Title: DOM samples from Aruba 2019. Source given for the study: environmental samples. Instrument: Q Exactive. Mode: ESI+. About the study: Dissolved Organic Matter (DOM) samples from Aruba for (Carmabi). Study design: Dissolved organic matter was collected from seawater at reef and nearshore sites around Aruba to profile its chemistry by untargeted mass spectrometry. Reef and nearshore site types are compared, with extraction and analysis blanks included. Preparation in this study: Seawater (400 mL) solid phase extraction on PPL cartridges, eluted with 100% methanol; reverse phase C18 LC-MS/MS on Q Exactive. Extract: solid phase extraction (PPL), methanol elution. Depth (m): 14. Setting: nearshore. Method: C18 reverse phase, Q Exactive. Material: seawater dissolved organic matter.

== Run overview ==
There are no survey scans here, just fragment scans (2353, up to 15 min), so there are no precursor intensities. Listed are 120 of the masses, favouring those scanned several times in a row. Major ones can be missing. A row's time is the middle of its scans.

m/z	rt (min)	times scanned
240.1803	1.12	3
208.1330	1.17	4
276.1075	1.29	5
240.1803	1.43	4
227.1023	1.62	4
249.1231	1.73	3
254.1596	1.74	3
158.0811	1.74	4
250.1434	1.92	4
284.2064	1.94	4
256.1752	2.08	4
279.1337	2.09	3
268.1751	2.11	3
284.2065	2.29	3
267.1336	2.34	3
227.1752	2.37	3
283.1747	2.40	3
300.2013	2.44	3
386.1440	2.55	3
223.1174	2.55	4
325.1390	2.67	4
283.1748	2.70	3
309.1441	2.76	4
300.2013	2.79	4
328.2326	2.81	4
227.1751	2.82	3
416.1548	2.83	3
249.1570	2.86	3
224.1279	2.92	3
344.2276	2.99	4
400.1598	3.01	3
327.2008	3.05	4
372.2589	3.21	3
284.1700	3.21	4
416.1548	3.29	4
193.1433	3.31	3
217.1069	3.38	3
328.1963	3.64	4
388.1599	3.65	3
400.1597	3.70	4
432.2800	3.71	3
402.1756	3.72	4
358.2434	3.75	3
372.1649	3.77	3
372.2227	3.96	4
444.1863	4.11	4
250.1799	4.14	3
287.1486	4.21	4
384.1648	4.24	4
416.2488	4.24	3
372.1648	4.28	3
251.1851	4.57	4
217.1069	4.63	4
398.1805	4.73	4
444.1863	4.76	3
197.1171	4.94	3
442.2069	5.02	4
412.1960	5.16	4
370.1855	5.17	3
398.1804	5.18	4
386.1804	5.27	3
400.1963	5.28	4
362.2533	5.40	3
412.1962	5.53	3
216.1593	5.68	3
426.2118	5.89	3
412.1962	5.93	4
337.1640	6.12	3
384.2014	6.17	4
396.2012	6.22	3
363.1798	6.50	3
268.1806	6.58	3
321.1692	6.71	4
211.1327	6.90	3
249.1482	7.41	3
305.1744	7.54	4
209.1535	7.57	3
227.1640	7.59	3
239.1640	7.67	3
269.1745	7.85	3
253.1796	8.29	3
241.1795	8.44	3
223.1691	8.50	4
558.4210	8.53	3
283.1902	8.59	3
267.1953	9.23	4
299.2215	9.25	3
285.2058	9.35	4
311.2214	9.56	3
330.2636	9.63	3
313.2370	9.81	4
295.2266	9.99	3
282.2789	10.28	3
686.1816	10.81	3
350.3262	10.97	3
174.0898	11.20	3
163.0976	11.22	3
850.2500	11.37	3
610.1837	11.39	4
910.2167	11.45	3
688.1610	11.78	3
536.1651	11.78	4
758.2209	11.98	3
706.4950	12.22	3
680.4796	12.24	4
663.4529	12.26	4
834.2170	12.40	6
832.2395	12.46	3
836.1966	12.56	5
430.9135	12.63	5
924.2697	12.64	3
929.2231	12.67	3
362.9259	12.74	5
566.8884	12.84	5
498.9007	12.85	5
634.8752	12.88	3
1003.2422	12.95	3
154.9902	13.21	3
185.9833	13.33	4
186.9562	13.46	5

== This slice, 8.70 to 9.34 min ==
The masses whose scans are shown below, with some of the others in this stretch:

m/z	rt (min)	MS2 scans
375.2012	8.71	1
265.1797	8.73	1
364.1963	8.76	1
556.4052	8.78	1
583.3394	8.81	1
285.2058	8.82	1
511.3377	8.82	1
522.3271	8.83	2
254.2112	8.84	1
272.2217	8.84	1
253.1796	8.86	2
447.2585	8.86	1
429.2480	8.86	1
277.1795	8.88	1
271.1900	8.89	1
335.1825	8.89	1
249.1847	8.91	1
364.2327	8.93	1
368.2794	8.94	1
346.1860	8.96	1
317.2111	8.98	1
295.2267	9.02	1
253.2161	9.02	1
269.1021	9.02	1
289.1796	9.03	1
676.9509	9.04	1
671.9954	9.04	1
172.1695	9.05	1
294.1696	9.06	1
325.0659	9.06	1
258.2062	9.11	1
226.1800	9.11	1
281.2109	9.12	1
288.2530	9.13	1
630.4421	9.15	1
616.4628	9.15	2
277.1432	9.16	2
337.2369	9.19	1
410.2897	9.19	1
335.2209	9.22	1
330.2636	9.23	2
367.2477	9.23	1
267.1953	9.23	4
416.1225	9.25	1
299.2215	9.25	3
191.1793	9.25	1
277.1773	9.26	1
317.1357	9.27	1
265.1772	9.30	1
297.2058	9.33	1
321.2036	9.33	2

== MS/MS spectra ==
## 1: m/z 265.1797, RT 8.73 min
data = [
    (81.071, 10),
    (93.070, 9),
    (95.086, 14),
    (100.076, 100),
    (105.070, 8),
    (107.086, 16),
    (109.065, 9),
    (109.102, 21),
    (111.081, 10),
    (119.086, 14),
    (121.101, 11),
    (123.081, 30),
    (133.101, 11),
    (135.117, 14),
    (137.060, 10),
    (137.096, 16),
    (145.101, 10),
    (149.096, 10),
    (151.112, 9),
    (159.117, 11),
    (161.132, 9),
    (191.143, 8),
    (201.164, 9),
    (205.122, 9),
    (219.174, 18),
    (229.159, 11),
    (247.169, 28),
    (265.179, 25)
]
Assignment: Composition C16H25O3+; not identified further.
Peak formulas, by exact mass:
  265.179 C16H25O3+ (precursor)
  247.169 C16H23O2+ (H2O lost)
  229.159 C16H21O+ (2 H2O lost)
  219.174 C15H23O+ (CH2O2 lost)
  205.122 C13H17O2+ (C3H8O lost)
  201.164 C15H21+ (CH2O2 + H2O lost)
  191.143 C13H19O+ (C3H6O2 lost)
  161.132 C12H17+
  159.117 C12H15+
  151.112 C10H15O+
  149.096 C10H13O+
  145.101 C11H13+
  137.096 C9H13O+
  137.060 C8H9O2+
  135.117 C10H15+
  133.101 C10H13+
  123.081 C8H11O+
  121.101 C9H13+
  119.086 C9H11+
  111.081 C7H11O+
  109.102 C8H13+
  109.065 C7H9O+
  107.086 C8H11+
  105.070 C8H9+
  95.086 C7H11+
  93.070 C7H9+
  81.071 C6H9+

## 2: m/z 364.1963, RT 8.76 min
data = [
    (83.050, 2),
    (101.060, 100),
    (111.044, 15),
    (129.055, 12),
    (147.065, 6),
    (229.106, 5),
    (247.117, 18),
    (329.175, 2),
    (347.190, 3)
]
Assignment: C16H30NO8+; most likely C16H26O8 as [M+NH4]+. No structure assigned.
Candidates for C16H26O8 [M+NH4]+, with the chance of each:
  6-[4-(5-carboxypentanoyloxy)butoxy]-6-oxohexanoic acid, O=C(O)CCCCC(=O)OCCCCOC(=O)CCCCC(=O)O 0.11
  O=C(O)CCCCOC(=O)CCCCC(=O)OCCCCC(=O)O (in silico) 0.05
  not listed 0.84
Peak formulas, by exact mass:
  247.117 C11H19O6+
  147.065 C6H11O4+
  129.055 C6H9O3+
  111.044 C6H7O2+
  101.060 C5H9O2+

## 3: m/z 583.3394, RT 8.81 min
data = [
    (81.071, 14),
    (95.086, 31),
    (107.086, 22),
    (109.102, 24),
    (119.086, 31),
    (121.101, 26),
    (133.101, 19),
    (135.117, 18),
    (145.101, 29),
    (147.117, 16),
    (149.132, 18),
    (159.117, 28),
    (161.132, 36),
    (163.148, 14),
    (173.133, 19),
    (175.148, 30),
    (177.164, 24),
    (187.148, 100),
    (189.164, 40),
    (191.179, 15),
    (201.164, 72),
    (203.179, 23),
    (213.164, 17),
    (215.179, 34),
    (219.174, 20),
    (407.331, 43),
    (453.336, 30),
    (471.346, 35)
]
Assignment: Ranked ion formulas (unconfirmed): C36H48NaO5+ 0.10. Low-mass fragments fit 173.133 C13H17+, 163.148 C12H19+, 161.132 C12H17+, 159.117 C12H15+, 147.117 C11H15+, 145.101 C11H13+, 135.117 C10H15+, 133.101 C10H13+, 121.101 C9H13+, 119.086 C9H11+, 109.102 C8H13+, 107.086 C8H11+, 95.086 C7H11+, 81.071 C6H9+.

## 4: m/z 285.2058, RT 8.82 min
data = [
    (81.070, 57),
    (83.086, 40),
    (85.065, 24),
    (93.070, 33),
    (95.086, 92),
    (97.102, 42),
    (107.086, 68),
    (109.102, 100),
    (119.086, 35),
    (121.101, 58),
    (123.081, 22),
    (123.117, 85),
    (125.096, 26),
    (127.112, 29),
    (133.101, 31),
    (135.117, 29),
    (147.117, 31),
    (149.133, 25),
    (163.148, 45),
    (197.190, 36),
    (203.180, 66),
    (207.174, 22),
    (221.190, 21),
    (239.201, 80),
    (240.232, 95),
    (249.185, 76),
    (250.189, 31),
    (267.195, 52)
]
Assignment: Composition C16H29O4+; not identified further.
Peak formulas, by exact mass:
  249.185 C16H25O2+ (2 H2O lost)
  239.201 C15H27O2+ (CH2O2 lost)
  221.190 C15H25O+ (CH2O2 + H2O lost)
  207.174 C14H23O+ (C2H6O3 lost)
  203.180 C15H23+
  197.190 C13H25O+ (C3H4O3 lost)
  163.148 C12H19+
  149.133 C11H17+
  147.117 C11H15+
  135.117 C10H15+
  133.101 C10H13+
  127.112 C8H15O+
  125.096 C8H13O+
  123.117 C9H15+
  123.081 C8H11O+
  121.101 C9H13+
  119.086 C9H11+
  109.102 C8H13+
  107.086 C8H11+
  97.102 C7H13+
  95.086 C7H11+
  93.070 C7H9+
  85.065 C5H9O+
  83.086 C6H11+
  81.070 C6H9+

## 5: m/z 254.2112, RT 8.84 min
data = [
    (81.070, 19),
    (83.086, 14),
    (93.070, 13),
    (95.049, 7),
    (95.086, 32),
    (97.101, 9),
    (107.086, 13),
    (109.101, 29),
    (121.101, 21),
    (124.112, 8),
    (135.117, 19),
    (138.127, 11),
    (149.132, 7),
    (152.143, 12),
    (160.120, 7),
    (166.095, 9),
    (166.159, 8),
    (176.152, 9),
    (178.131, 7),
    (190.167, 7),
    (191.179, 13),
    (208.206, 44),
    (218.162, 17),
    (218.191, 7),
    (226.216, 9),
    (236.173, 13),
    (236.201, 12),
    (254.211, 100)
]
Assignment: Composition C15H28NO2+; not identified further.
Peak formulas, by exact mass:
  254.211 C15H28NO2+ (precursor)
  236.201 C15H26NO+ (H2O lost)
  226.216 C14H28NO+ (CO lost)
  218.191 C15H24N+ (2 H2O lost)
  208.206 C14H26N+ (CH2O2 lost)
  191.179 C14H23+ (CH5NO2 lost)
  166.159 C11H20N+ (C4H8O2 lost)
  152.143 C10H18N+
  149.132 C11H17+
  138.127 C9H16N+
  135.117 C10H15+
  124.112 C8H14N+
  121.101 C9H13+
  109.101 C8H13+
  107.086 C8H11+
  97.101 C7H13+
  95.086 C7H11+
  95.049 C6H7O+
  93.070 C7H9+
  83.086 C6H11+
  81.070 C6H9+

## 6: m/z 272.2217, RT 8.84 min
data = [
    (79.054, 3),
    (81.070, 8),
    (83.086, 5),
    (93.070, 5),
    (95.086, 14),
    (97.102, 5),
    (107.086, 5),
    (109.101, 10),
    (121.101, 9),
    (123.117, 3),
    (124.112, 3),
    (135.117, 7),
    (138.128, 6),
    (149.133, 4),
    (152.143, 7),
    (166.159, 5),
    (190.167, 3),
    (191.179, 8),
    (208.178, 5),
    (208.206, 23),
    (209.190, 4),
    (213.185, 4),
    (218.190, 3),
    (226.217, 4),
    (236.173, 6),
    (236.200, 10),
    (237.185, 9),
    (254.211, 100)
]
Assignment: C15H30NO3+; most likely C15H29NO3 as [M+H]+. No structure assigned.
Candidates for C15H29NO3 [M+H]+, with the chance of each:
  15-amino-15-oxopentadecanoic acid, NC(=O)CCCCCCCCCCCCCC(=O)O (in silico) 0.16
  not listed 0.84
Peak formulas, by exact mass:
  254.211 C15H28NO2+ (H2O lost)
  237.185 C15H25O2+ (H2O + NH3 lost)
  236.200 C15H26NO+ (2 H2O lost)
  226.217 C14H28NO+ (CH2O2 lost)
  209.190 C14H25O+ (CH5NO2 lost)
  208.206 C14H26N+ (CH2O2 + H2O lost)
  191.179 C14H23+
  166.159 C11H20N+
  152.143 C10H18N+
  138.128 C9H16N+
  135.117 C10H15+
  121.101 C9H13+
  109.101 C8H13+
  107.086 C8H11+
  97.102 C7H13+
  95.086 C7H11+
  93.070 C7H9+
  83.086 C6H11+
  81.070 C6H9+

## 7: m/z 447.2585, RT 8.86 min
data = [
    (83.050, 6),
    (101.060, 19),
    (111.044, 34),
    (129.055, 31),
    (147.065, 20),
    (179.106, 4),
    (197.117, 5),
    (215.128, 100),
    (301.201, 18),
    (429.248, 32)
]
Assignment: C22H39O9+; most likely C22H38O9 as [M+H]+. No structure assigned. Likely class: Carboxylic acids and derivatives.
Peak formulas, by exact mass:
  429.248 C22H37O8+ (H2O lost)
  301.201 C16H29O5+
  215.128 C11H19O4+
  197.117 C11H17O3+
  147.065 C6H11O4+
  129.055 C6H9O3+
  111.044 C6H7O2+
  101.060 C5H9O2+
  83.050 C5H7O+

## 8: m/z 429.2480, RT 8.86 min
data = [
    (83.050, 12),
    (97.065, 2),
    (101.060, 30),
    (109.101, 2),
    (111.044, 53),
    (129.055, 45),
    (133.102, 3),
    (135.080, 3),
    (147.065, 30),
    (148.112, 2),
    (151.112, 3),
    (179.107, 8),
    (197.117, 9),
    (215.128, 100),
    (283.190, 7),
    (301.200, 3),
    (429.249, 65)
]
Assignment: Elutes with scan 7, and the two masses fit one molecule, C22H38O9, as [M+H]+ there and [M+H-H2O]+ here. That would make the ion C22H37O8+.
Peak formulas, by exact mass:
  429.249 C22H37O8+ (precursor)
  283.190 C16H27O4+
  215.128 C11H19O4+
  197.117 C11H17O3+
  179.107 C11H15O2+
  147.065 C6H11O4+
  129.055 C6H9O3+
  111.044 C6H7O2+
  101.060 C5H9O2+
  83.050 C5H7O+

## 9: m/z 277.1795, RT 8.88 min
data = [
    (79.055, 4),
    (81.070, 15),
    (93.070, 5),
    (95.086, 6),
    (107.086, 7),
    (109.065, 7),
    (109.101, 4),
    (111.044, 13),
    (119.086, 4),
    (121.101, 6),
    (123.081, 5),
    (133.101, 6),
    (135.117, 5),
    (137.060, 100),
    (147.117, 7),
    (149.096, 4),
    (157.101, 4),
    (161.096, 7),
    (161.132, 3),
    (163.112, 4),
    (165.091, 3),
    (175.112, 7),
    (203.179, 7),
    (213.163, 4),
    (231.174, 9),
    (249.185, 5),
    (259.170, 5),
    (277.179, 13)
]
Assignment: Composition C17H25O3+; not identified further.
Peak formulas, by exact mass:
  277.179 C17H25O3+ (precursor)
  259.170 C17H23O2+ (H2O lost)
  249.185 C16H25O2+ (CO lost)
  231.174 C16H23O+ (CH2O2 lost)
  203.179 C15H23+ (C2H2O3 lost)
  175.112 C12H15O+
  161.096 C11H13O+
  147.117 C11H15+
  137.060 C8H9O2+
  135.117 C10H15+
  133.101 C10H13+
  123.081 C8H11O+
  121.101 C9H13+
  119.086 C9H11+
  111.044 C6H7O2+
  109.101 C8H13+
  109.065 C7H9O+
  107.086 C8H11+
  95.086 C7H11+
  93.070 C7H9+
  81.070 C6H9+
  79.055 C6H7+

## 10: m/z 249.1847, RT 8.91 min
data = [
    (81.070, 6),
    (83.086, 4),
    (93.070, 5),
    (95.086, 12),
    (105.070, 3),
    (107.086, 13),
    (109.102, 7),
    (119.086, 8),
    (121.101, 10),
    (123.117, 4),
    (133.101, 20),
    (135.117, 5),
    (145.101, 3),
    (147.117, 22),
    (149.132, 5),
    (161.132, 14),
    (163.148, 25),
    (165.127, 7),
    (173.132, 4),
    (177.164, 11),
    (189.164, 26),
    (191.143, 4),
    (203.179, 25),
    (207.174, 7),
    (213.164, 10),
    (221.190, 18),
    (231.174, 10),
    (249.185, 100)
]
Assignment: Composition C16H25O2+; not identified further.
Peak formulas, by exact mass:
  249.185 C16H25O2+ (precursor)
  231.174 C16H23O+ (H2O lost)
  221.190 C15H25O+ (CO lost)
  213.164 C16H21+ (2 H2O lost)
  207.174 C14H23O+ (C2H2O lost)
  203.179 C15H23+ (CH2O2 lost)
  191.143 C13H19O+ (C3H6O lost)
  189.164 C14H21+ (C2H4O2 lost)
  177.164 C13H21+ (C3H4O2 lost)
  173.132 C13H17+ (C3H8O2 lost)
  165.127 C11H17O+ (C5H8O lost)
  163.148 C12H19+ (C4H6O2 lost)
  161.132 C12H17+ (C4H8O2 lost)
  149.132 C11H17+
  147.117 C11H15+
  145.101 C11H13+
  135.117 C10H15+
  133.101 C10H13+
  123.117 C9H15+
  121.101 C9H13+
  119.086 C9H11+
  109.102 C8H13+
  107.086 C8H11+
  105.070 C8H9+
  95.086 C7H11+
  93.070 C7H9+
  83.086 C6H11+
  81.070 C6H9+

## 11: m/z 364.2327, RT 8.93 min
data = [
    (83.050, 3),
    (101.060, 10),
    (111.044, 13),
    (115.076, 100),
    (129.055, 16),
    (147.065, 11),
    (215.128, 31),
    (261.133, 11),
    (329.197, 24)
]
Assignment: C17H34NO7+; most likely C17H30O7 as [M+NH4]+. No structure assigned.
Peak formulas, by exact mass:
  329.197 C17H29O6+ (H2O + NH3 lost)
  261.133 C12H21O6+
  215.128 C11H19O4+
  147.065 C6H11O4+
  129.055 C6H9O3+
  115.076 C6H11O2+
  111.044 C6H7O2+
  101.060 C5H9O2+

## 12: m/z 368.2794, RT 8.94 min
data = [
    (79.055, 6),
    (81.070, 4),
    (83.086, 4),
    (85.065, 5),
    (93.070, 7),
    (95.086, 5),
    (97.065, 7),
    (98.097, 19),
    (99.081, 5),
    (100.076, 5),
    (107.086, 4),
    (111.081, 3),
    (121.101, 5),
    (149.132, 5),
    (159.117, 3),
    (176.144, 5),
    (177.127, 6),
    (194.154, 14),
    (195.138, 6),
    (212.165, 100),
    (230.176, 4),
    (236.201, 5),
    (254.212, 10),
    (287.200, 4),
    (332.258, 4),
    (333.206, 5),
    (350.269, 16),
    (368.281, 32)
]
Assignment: Composition C21H38NO4+; not identified further.
Peak formulas, by exact mass:
  368.281 C21H38NO4+ (precursor)
  350.269 C21H36NO3+ (H2O lost)
  254.212 C15H28NO2+
  236.201 C15H26NO+
  212.165 C12H22NO2+
  195.138 C12H19O2+
  194.154 C12H20NO+
  177.127 C12H17O+
  176.144 C12H18N+
  149.132 C11H17+
  121.101 C9H13+
  107.086 C8H11+
  100.076 C5H10NO+
  99.081 C6H11O+
  98.097 C6H12N+
  97.065 C6H9O+
  95.086 C7H11+
  93.070 C7H9+
  85.065 C5H9O+
  83.086 C6H11+
  79.055 C6H7+

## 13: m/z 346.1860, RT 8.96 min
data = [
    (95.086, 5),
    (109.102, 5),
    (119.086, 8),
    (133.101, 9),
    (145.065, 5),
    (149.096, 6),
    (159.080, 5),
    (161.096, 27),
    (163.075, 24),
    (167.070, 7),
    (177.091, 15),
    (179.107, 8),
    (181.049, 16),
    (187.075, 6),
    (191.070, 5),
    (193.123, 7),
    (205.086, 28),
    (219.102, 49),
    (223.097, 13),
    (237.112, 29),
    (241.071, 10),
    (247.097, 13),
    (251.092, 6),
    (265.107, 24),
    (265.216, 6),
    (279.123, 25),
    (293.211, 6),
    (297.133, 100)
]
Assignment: C16H28NO7+; most likely C16H24O7 as [M+NH4]+. No structure assigned.
Peak formulas, by exact mass:
  297.133 C15H21O6+
  279.123 C15H19O5+
  265.107 C14H17O5+
  251.092 C13H15O5+
  247.097 C14H15O4+
  237.112 C13H17O4+
  219.102 C13H15O3+
  193.123 C12H17O2+
  187.075 C12H11O2+
  181.049 C9H9O4+
  179.107 C11H15O2+
  177.091 C11H13O2+
  167.070 C9H11O3+
  163.075 C10H11O2+
  161.096 C11H13O+
  159.080 C11H11O+
  149.096 C10H13O+
  145.065 C10H9O+
  133.101 C10H13+
  119.086 C9H11+
  109.102 C8H13+
  95.086 C7H11+

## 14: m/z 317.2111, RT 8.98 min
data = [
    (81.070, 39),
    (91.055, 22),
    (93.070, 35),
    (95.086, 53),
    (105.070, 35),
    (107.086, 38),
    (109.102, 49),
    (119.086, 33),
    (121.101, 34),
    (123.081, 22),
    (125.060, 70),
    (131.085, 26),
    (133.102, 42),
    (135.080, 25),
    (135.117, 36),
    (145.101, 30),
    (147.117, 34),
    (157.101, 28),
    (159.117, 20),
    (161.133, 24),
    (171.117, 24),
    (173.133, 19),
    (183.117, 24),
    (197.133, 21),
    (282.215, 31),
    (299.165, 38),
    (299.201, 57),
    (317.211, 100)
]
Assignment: C20H29O3+; most likely C20H28O3 as [M+H]+. No structure assigned.
Candidates for C20H28O3 [M+H]+, with the chance of each:
  hydroxyretinoate, CC(C=CC1=C(C)C(O)CCC1(C)C)=CC=CC(C)=CC(=O)O 0.39
  12-hydroxy-kaura-9(11),16-dien-18-oic acid, C=C1CC23CCC4C(C)(C(=O)O)CCCC4(C)C2=CC(O)C1C3 0.09
  C=CC1(C)CC2CCC3C(C)(C(=O)O)CCCC3(C)C2=CC1=O 0.05
  CC(C)c1ccc2c(c1)C(O)CC1C(C)(C(=O)O)CCCC21C 0.04
  not listed 0.43
Peak formulas, by exact mass:
  317.211 C20H29O3+ (precursor)
  299.201 C20H27O2+ (H2O lost)
  197.133 C15H17+
  183.117 C14H15+
  173.133 C13H17+
  171.117 C13H15+
  161.133 C12H17+
  159.117 C12H15+
  157.101 C12H13+
  147.117 C11H15+
  145.101 C11H13+
  135.117 C10H15+
  135.080 C9H11O+
  133.102 C10H13+
  131.085 C10H11+
  125.060 C7H9O2+
  123.081 C8H11O+
  121.101 C9H13+
  119.086 C9H11+
  109.102 C8H13+
  107.086 C8H11+
  105.070 C8H9+
  95.086 C7H11+
  93.070 C7H9+
  91.055 C7H7+
  81.070 C6H9+

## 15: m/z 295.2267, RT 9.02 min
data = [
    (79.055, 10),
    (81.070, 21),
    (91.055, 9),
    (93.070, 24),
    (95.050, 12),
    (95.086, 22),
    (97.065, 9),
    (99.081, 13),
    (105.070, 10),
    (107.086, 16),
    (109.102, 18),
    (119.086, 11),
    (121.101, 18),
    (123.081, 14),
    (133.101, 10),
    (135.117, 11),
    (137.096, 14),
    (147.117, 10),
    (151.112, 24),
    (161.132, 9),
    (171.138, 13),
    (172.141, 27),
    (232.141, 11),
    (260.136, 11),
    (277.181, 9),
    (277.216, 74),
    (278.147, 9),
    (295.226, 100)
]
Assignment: Composition C18H31O3+; not identified further.
Peak formulas, by exact mass:
  295.226 C18H31O3+ (precursor)
  277.216 C18H29O2+ (H2O lost)
  171.138 C10H19O2+
  161.132 C12H17+
  151.112 C10H15O+
  147.117 C11H15+
  137.096 C9H13O+
  135.117 C10H15+
  133.101 C10H13+
  123.081 C8H11O+
  121.101 C9H13+
  119.086 C9H11+
  109.102 C8H13+
  107.086 C8H11+
  105.070 C8H9+
  99.081 C6H11O+
  97.065 C6H9O+
  95.086 C7H11+
  95.050 C6H7O+
  93.070 C7H9+
  91.055 C7H7+
  81.070 C6H9+
  79.055 C6H7+

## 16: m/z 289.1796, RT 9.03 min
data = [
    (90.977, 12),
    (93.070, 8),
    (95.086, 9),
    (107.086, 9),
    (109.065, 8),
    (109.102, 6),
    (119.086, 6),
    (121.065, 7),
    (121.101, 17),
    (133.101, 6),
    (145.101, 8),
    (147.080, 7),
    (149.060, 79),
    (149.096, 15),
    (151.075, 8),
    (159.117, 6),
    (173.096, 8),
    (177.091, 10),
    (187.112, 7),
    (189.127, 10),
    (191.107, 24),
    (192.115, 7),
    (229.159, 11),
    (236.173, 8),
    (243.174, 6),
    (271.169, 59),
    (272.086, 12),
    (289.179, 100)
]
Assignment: C18H25O3+; most likely C18H24O3 as [M+H]+. No structure assigned.
Peak formulas, by exact mass:
  289.179 C18H25O3+ (precursor)
  271.169 C18H23O2+ (H2O lost)
  243.174 C17H23O+ (CH2O2 lost)
  229.159 C16H21O+ (C2H4O2 lost)
  191.107 C12H15O2+ (C6H10O lost)
  189.127 C13H17O+
  187.112 C13H15O+
  177.091 C11H13O2+
  173.096 C12H13O+
  159.117 C12H15+
  151.075 C9H11O2+
  149.096 C10H13O+
  149.060 C9H9O2+
  147.080 C10H11O+
  145.101 C11H13+
  133.101 C10H13+
  121.101 C9H13+
  121.065 C8H9O+
  119.086 C9H11+
  109.102 C8H13+
  109.065 C7H9O+
  107.086 C8H11+
  95.086 C7H11+
  93.070 C7H9+

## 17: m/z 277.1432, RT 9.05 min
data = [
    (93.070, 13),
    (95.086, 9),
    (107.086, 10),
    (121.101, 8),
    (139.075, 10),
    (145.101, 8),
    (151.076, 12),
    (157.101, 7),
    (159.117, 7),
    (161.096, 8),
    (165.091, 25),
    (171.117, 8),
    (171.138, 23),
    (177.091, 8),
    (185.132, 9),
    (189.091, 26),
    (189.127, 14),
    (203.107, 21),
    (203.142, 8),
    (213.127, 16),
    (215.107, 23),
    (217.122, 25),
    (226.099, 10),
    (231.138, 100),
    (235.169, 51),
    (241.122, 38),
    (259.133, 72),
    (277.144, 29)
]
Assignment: Composition C16H21O4+; not identified further.
Peak formulas, by exact mass:
  277.144 C16H21O4+ (precursor)
  259.133 C16H19O3+ (H2O lost)
  241.122 C16H17O2+ (2 H2O lost)
  231.138 C15H19O2+ (CH2O2 lost)
  226.099 C15H14O2+•
  217.122 C14H17O2+ (C2H4O2 lost)
  215.107 C14H15O2+ (C2H6O2 lost)
  213.127 C15H17O+ (CH2O2 + H2O lost)
  203.142 C14H19O+ (C2H2O3 lost)
  203.107 C13H15O2+ (C3H6O2 lost)
  189.127 C13H17O+ (C3H4O3 lost)
  189.091 C12H13O2+ (C4H8O2 lost)
  185.132 C14H17+ (C2H4O4 lost)
  177.091 C11H13O2+
  171.117 C13H15+
  165.091 C10H13O2+
  161.096 C11H13O+
  159.117 C12H15+
  157.101 C12H13+
  151.076 C9H11O2+
  145.101 C11H13+
  139.075 C8H11O2+
  121.101 C9H13+
  107.086 C8H11+
  95.086 C7H11+
  93.070 C7H9+

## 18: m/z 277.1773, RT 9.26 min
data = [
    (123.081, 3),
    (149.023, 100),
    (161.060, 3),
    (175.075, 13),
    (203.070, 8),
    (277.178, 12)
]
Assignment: Composition C15H26NaO3+; not identified further. This ion alone may not settle the call.

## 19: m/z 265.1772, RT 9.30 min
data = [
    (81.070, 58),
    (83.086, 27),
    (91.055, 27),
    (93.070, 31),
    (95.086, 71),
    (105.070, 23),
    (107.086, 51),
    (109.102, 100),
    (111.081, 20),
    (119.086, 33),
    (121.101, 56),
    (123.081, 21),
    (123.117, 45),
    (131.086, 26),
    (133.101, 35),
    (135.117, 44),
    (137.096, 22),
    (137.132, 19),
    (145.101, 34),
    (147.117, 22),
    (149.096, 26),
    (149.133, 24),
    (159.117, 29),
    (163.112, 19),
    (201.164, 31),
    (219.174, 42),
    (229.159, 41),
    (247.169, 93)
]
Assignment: Low-mass fragments fit 137.132 C10H17+, 123.117 C9H15+, 111.081 C7H11O+, 109.102 C8H13+, 95.086 C7H11+, 83.086 C6H11+, 81.070 C6H9+.

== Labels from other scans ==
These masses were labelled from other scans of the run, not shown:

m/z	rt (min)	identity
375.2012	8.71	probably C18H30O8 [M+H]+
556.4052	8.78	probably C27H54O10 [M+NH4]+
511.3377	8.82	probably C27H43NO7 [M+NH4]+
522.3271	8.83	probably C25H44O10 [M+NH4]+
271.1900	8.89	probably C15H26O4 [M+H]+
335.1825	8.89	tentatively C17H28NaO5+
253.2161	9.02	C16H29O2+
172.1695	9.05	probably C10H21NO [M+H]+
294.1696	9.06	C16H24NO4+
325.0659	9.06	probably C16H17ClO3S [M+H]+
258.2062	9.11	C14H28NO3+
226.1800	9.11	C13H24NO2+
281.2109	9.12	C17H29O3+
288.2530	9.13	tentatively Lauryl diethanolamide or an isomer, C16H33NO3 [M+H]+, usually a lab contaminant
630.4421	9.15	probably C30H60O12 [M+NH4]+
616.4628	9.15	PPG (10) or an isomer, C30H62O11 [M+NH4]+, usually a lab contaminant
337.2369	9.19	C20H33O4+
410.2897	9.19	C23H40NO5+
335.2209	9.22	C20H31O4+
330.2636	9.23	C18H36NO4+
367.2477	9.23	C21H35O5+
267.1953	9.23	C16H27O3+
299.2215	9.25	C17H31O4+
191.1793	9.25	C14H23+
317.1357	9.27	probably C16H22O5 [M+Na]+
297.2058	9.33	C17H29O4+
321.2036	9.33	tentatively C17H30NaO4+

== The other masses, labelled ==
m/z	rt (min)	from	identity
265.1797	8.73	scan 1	C16H25O3+
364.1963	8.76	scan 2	probably C16H26O8 [M+NH4]+
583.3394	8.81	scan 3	unlabelled
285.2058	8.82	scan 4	C16H29O4+
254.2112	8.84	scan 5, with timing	probably [M+H-H2O]+ of the molecule that gives 272.2217 (C15H29NO3)
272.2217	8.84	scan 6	probably C15H29NO3 [M+H]+
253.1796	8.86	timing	probably [M+H-H2O]+ of the molecule that gives 271.1900 (C15H26O4)
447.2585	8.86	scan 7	probably C22H38O9 [M+H]+
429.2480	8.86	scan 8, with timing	probably [M+H-H2O]+ of the molecule that gives 447.2585 (C22H38O9)
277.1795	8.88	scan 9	C17H25O3+
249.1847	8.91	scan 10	C16H25O2+
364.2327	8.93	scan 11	probably C17H30O7 [M+NH4]+
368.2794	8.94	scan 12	C21H38NO4+
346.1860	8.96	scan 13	probably C16H24O7 [M+NH4]+
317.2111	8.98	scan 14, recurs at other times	probably C20H28O3 [M+H]+ (perhaps background, or a peak's tail)
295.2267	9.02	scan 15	C18H31O3+
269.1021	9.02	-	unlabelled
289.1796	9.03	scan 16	probably C18H24O3 [M+H]+
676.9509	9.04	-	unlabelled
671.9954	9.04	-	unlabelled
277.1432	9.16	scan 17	C16H21O4+
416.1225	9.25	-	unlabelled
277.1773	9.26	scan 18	probably C15H26NaO3+
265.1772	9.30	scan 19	unlabelled

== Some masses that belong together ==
- At 8.84 min, 2 masses probably come from one molecule, C15H29NO3: 272.2217 [M+H]+ and 254.2112 [M+H-H2O]+.
- At 8.86 min, 2 masses probably come from one molecule, C22H38O9: 447.2585 [M+H]+ and 429.2480 [M+H-H2O]+.
- At 8.89 min, 2 masses probably come from one molecule, C15H26O4: 271.1900 [M+H]+ and 253.1796 [M+H-H2O]+.